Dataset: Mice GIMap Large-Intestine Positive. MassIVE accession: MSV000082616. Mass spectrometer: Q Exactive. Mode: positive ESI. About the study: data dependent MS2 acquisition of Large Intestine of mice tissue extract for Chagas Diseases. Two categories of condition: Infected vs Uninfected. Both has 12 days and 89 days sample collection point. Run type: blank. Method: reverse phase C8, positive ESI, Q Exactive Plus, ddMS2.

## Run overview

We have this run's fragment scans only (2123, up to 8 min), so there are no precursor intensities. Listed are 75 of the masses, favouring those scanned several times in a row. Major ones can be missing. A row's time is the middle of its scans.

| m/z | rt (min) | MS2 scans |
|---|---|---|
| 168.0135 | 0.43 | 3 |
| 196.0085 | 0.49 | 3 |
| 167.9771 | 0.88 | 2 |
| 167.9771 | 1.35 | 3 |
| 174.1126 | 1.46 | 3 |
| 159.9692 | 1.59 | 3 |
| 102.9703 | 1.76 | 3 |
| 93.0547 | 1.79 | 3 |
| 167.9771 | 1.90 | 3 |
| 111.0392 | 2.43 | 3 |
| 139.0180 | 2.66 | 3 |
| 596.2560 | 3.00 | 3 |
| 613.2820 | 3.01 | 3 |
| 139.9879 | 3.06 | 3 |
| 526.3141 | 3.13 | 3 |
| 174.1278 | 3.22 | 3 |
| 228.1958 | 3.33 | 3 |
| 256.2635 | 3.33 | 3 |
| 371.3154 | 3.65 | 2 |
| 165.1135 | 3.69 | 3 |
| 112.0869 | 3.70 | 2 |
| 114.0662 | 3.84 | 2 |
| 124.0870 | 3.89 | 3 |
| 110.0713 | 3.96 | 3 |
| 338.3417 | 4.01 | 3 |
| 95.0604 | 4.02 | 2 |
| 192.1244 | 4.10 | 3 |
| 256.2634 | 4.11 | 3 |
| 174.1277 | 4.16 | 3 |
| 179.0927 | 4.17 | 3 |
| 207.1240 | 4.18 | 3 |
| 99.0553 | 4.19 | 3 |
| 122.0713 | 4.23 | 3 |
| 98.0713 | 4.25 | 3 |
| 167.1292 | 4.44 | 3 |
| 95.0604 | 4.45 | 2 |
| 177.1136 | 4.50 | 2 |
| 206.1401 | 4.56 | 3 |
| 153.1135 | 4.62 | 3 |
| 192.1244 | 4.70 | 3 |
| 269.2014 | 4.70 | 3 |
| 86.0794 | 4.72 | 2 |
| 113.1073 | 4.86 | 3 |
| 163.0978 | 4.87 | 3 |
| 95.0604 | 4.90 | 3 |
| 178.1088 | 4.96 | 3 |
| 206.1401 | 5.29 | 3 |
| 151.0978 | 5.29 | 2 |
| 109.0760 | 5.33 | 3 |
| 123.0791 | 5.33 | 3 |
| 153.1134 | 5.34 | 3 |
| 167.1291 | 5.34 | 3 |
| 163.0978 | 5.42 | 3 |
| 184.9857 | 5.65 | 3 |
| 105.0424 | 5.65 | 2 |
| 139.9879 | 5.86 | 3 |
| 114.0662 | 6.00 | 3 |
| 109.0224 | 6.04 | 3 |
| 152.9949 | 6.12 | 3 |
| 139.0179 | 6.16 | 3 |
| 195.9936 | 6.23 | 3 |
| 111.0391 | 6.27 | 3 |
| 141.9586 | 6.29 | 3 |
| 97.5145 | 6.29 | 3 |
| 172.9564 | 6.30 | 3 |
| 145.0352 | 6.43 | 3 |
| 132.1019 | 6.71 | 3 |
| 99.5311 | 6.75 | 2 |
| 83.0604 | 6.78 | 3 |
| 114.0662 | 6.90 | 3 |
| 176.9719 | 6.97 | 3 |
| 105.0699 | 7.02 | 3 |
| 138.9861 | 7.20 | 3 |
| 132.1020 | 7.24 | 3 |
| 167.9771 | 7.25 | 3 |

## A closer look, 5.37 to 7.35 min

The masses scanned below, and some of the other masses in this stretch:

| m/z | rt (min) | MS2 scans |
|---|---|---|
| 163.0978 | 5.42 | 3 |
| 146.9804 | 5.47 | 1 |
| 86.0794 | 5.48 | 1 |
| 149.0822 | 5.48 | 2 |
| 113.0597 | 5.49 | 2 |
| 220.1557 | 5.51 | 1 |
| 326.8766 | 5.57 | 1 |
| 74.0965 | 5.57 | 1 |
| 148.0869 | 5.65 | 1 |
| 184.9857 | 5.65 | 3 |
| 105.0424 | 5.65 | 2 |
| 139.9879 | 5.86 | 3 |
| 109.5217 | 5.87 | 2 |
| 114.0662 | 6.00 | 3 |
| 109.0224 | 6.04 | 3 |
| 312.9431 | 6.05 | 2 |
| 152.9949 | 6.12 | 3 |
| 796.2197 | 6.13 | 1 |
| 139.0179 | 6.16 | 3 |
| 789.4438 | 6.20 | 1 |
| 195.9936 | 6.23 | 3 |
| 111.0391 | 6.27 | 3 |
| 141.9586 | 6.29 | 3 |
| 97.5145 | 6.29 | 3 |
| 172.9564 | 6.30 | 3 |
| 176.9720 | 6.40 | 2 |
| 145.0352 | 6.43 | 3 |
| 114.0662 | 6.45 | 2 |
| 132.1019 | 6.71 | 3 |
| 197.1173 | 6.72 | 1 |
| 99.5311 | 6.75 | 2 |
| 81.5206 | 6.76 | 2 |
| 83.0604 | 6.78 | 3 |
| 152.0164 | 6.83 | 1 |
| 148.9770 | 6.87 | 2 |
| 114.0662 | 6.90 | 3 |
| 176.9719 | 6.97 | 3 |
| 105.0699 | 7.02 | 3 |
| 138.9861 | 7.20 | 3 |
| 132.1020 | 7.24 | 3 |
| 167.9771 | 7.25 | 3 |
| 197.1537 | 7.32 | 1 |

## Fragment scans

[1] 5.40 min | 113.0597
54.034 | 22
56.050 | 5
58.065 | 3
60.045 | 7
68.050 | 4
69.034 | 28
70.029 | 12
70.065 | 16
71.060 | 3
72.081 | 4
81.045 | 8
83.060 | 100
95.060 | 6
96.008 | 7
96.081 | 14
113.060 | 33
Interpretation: Small ions: 83.060 C4H7N2+, 81.045 C4H5N2+, 70.029 C3H4NO+, 69.034 C4H5O+, 54.034 C3H4N+.

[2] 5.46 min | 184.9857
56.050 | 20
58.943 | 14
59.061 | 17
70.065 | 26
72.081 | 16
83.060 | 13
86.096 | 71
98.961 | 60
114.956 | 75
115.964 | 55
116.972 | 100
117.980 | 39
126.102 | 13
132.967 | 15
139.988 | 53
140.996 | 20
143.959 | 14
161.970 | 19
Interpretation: Likely inorganic or metal-containing ion. (p = 0.80)

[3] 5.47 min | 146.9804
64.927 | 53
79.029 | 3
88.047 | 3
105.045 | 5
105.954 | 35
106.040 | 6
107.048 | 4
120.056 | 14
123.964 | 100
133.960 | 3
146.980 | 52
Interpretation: Likely magnesium adduct ion: MgC2H4N2O2Cl+. (p = 0.69)

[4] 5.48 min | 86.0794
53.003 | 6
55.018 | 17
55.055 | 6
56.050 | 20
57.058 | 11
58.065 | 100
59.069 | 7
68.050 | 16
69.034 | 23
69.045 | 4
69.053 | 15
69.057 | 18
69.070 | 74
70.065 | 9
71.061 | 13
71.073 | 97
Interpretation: Best ion formula, uncertain: C4H9N2+. The selected precursor is its M+1 isotope peak.

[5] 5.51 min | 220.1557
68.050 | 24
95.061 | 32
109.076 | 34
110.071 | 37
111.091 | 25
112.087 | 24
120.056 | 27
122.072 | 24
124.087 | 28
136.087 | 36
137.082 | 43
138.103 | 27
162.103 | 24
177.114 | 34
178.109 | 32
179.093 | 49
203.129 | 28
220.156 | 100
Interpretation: Best ion formula, uncertain: C11H18N5+. (p = 0.52).
Assigned peaks: 220.156 = C11H18N5+ precursor | 203.129 = C11H15N4+ (loss of NH3) | 178.109 = C8H12N5+ (loss of C3H6) | 162.103 = C9H12N3+ (loss of C2H6N2) | 138.103 = C7H12N3+ (loss of C4H6N2) | 137.082 = C6H9N4+ (loss of C5H9N) | 136.087 = C7H10N3+ (loss of C4H8N2) | 124.087 = C6H10N3+ (loss of C5H8N2) | 122.072 = C6H8N3+ (loss of C5H10N2) | 120.056 = C6H6N3+ (loss of C5H12N2) | 112.087 = C5H10N3+ (loss of C6H8N2) | 111.091 = C6H11N2+ (loss of C5H7N3) | 110.071 = C5H8N3+ (loss of C6H10N2) | 109.076 = C6H9N2+ (loss of C5H9N3) | 95.061 = C5H7N2+ (loss of C6H11N3) | 68.050 = C4H6N+ (loss of C7H12N4)

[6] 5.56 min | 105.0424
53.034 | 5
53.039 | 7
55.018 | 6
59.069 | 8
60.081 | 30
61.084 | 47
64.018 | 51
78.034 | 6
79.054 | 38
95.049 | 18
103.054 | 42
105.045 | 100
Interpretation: Small ions: 53.039 C4H5+.

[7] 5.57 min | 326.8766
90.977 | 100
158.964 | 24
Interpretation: Likely salt cluster ion: C2H6O6Cl2Na4K+. (p = 0.97)

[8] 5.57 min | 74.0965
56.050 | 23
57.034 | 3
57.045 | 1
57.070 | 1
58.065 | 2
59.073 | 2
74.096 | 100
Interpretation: Ion C4H12N+, likely [M+H]+ of C4H11N; structure open.

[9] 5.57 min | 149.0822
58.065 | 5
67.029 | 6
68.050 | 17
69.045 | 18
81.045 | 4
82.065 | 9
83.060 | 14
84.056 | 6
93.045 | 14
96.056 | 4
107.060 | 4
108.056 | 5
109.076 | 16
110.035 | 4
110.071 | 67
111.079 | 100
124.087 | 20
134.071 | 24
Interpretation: Best ion formula, uncertain: C7H9N4+. May be an in-source fragment. (p = 0.90).
Assigned peaks: 110.071 = C5H8N3+ (loss of C2HN) | 109.076 = C6H9N2+ (loss of CN2) | 108.056 = C5H6N3+ (loss of C2H3N) | 93.045 = C5H5N2+ (loss of C2H4N2) | 84.056 = C3H6N3+ (loss of C4H3N) | 83.060 = C4H7N2+ (loss of C3H2N2) | 82.065 = C5H8N+ (loss of C2HN3) | 81.045 = C4H5N2+ (loss of C3H4N2) | 69.045 = C3H5N2+ (loss of C4H4N2) | 68.050 = C4H6N+ (loss of C3H3N3) | 67.029 = C3H3N2+ (loss of C4H6N2)

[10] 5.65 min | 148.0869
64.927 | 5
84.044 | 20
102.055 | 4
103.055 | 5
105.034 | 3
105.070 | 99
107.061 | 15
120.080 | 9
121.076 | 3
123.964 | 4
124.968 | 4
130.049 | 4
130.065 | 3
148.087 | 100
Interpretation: The ion is C8H10N3+. May be an in-source fragment.

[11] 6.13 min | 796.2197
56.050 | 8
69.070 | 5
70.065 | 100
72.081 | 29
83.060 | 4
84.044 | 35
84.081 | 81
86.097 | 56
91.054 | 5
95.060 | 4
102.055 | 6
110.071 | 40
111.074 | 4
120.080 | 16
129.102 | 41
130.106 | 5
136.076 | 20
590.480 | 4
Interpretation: Small ions: 136.076 C8H10NO+, 129.102 C6H13N2O+, 120.080 C8H10N+, 110.071 C5H8N3+, 102.055 C4H8NO2+, 91.054 C7H7+, 86.097 C5H12N+, 84.081 C5H10N+, 84.044 C4H6NO+, 72.081 C4H10N+, 70.065 C4H8N+, 69.070 C5H9+, 56.050 C3H6N+. Often a marker: 136.076 (tyrosine immonium), 120.080 (phenylalanine immonium), 110.071 (histidine immonium); isomers are possible.

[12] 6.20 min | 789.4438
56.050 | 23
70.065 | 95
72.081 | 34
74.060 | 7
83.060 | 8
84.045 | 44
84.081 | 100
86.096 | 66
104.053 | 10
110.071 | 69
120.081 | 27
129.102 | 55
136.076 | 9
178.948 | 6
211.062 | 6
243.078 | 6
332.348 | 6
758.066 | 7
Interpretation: Small ions: 136.076 C8H10NO+, 129.102 C6H13N2O+, 120.081 C8H10N+, 110.071 C5H8N3+, 86.096 C5H12N+, 84.081 C5H10N+, 84.045 C4H6NO+, 83.060 C4H7N2+, 74.060 C3H8NO+, 72.081 C4H10N+, 70.065 C4H8N+, 56.050 C3H6N+. Often a marker: 120.081 (phenylalanine immonium), 110.071 (histidine immonium), 86.096 (leucine or isoleucine immonium); isomers are possible.

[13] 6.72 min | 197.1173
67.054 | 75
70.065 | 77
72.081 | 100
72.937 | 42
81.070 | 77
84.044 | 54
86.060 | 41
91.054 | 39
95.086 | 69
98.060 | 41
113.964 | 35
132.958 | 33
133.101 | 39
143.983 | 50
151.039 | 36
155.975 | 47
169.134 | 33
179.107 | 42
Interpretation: Losses from the precursor: H2O to 179.107, CH2O2 + H2O to 133.101. Small ions: 133.101 C10H13+, 95.086 C7H11+, 91.054 C7H7+, 81.070 C6H9+, 72.081 C4H10N+, 67.054 C5H7+. Often a marker: 91.054 (benzyl or tropylium); isomers are possible.

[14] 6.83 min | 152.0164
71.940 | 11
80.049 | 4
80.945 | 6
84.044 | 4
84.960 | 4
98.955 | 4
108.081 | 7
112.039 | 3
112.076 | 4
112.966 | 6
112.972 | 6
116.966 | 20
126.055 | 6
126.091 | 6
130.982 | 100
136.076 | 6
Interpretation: No confident match or formula.

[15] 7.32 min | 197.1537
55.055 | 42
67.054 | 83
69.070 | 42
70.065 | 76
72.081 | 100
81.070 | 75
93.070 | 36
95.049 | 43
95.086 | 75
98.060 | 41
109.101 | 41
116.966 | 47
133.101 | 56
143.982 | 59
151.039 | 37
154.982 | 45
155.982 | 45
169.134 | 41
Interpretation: Small ions: 169.134 C9H17N2O+, 109.101 C8H13+, 95.086 C7H11+, 95.049 C6H7O+, 93.070 C7H9+, 81.070 C6H9+, 69.070 C5H9+, 67.054 C5H7+, 55.055 C4H7+.

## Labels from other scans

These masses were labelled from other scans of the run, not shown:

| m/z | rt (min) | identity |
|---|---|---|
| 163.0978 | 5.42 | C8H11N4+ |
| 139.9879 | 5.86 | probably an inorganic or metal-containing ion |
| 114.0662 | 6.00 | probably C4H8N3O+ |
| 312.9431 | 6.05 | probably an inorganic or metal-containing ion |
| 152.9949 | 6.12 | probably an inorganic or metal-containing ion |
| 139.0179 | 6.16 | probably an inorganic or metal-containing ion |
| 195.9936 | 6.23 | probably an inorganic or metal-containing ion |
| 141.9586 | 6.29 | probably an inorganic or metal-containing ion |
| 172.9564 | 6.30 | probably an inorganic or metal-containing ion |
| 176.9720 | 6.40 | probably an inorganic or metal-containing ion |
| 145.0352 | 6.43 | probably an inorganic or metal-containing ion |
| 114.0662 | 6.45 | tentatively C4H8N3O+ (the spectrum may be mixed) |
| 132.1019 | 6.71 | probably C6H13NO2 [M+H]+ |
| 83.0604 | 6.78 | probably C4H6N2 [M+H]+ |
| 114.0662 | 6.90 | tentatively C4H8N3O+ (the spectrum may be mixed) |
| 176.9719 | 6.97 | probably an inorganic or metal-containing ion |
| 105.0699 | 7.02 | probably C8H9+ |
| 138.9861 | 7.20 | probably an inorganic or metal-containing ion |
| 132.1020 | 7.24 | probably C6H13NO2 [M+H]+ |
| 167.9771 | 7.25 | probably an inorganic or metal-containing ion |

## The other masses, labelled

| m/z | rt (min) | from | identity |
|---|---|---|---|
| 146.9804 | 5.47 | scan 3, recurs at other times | probably a magnesium adduct ion (perhaps background, or a peak's tail) |
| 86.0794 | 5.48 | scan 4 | perhaps an isotope peak of C4H9N2+ |
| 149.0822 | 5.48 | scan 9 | tentatively C7H9N4+ |
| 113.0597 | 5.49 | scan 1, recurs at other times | unassigned (perhaps background, or a peak's tail) |
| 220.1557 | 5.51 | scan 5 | tentatively C11H18N5+ |
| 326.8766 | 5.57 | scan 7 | probably a salt cluster ion |
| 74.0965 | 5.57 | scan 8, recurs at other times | probably C4H11N [M+H]+ (perhaps background, or a peak's tail) |
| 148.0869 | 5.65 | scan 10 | probably C8H10N3+ |
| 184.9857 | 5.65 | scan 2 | probably an inorganic or metal-containing ion |
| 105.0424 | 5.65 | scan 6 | unassigned |
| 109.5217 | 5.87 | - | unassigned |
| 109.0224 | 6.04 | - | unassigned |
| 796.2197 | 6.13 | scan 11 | unassigned |
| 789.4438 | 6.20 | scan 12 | unassigned |
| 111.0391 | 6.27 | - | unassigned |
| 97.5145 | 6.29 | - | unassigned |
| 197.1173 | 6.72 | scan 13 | unassigned |
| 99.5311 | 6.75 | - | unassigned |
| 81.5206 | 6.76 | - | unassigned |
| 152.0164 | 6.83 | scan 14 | unassigned |
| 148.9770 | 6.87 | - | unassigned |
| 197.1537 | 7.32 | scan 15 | unassigned |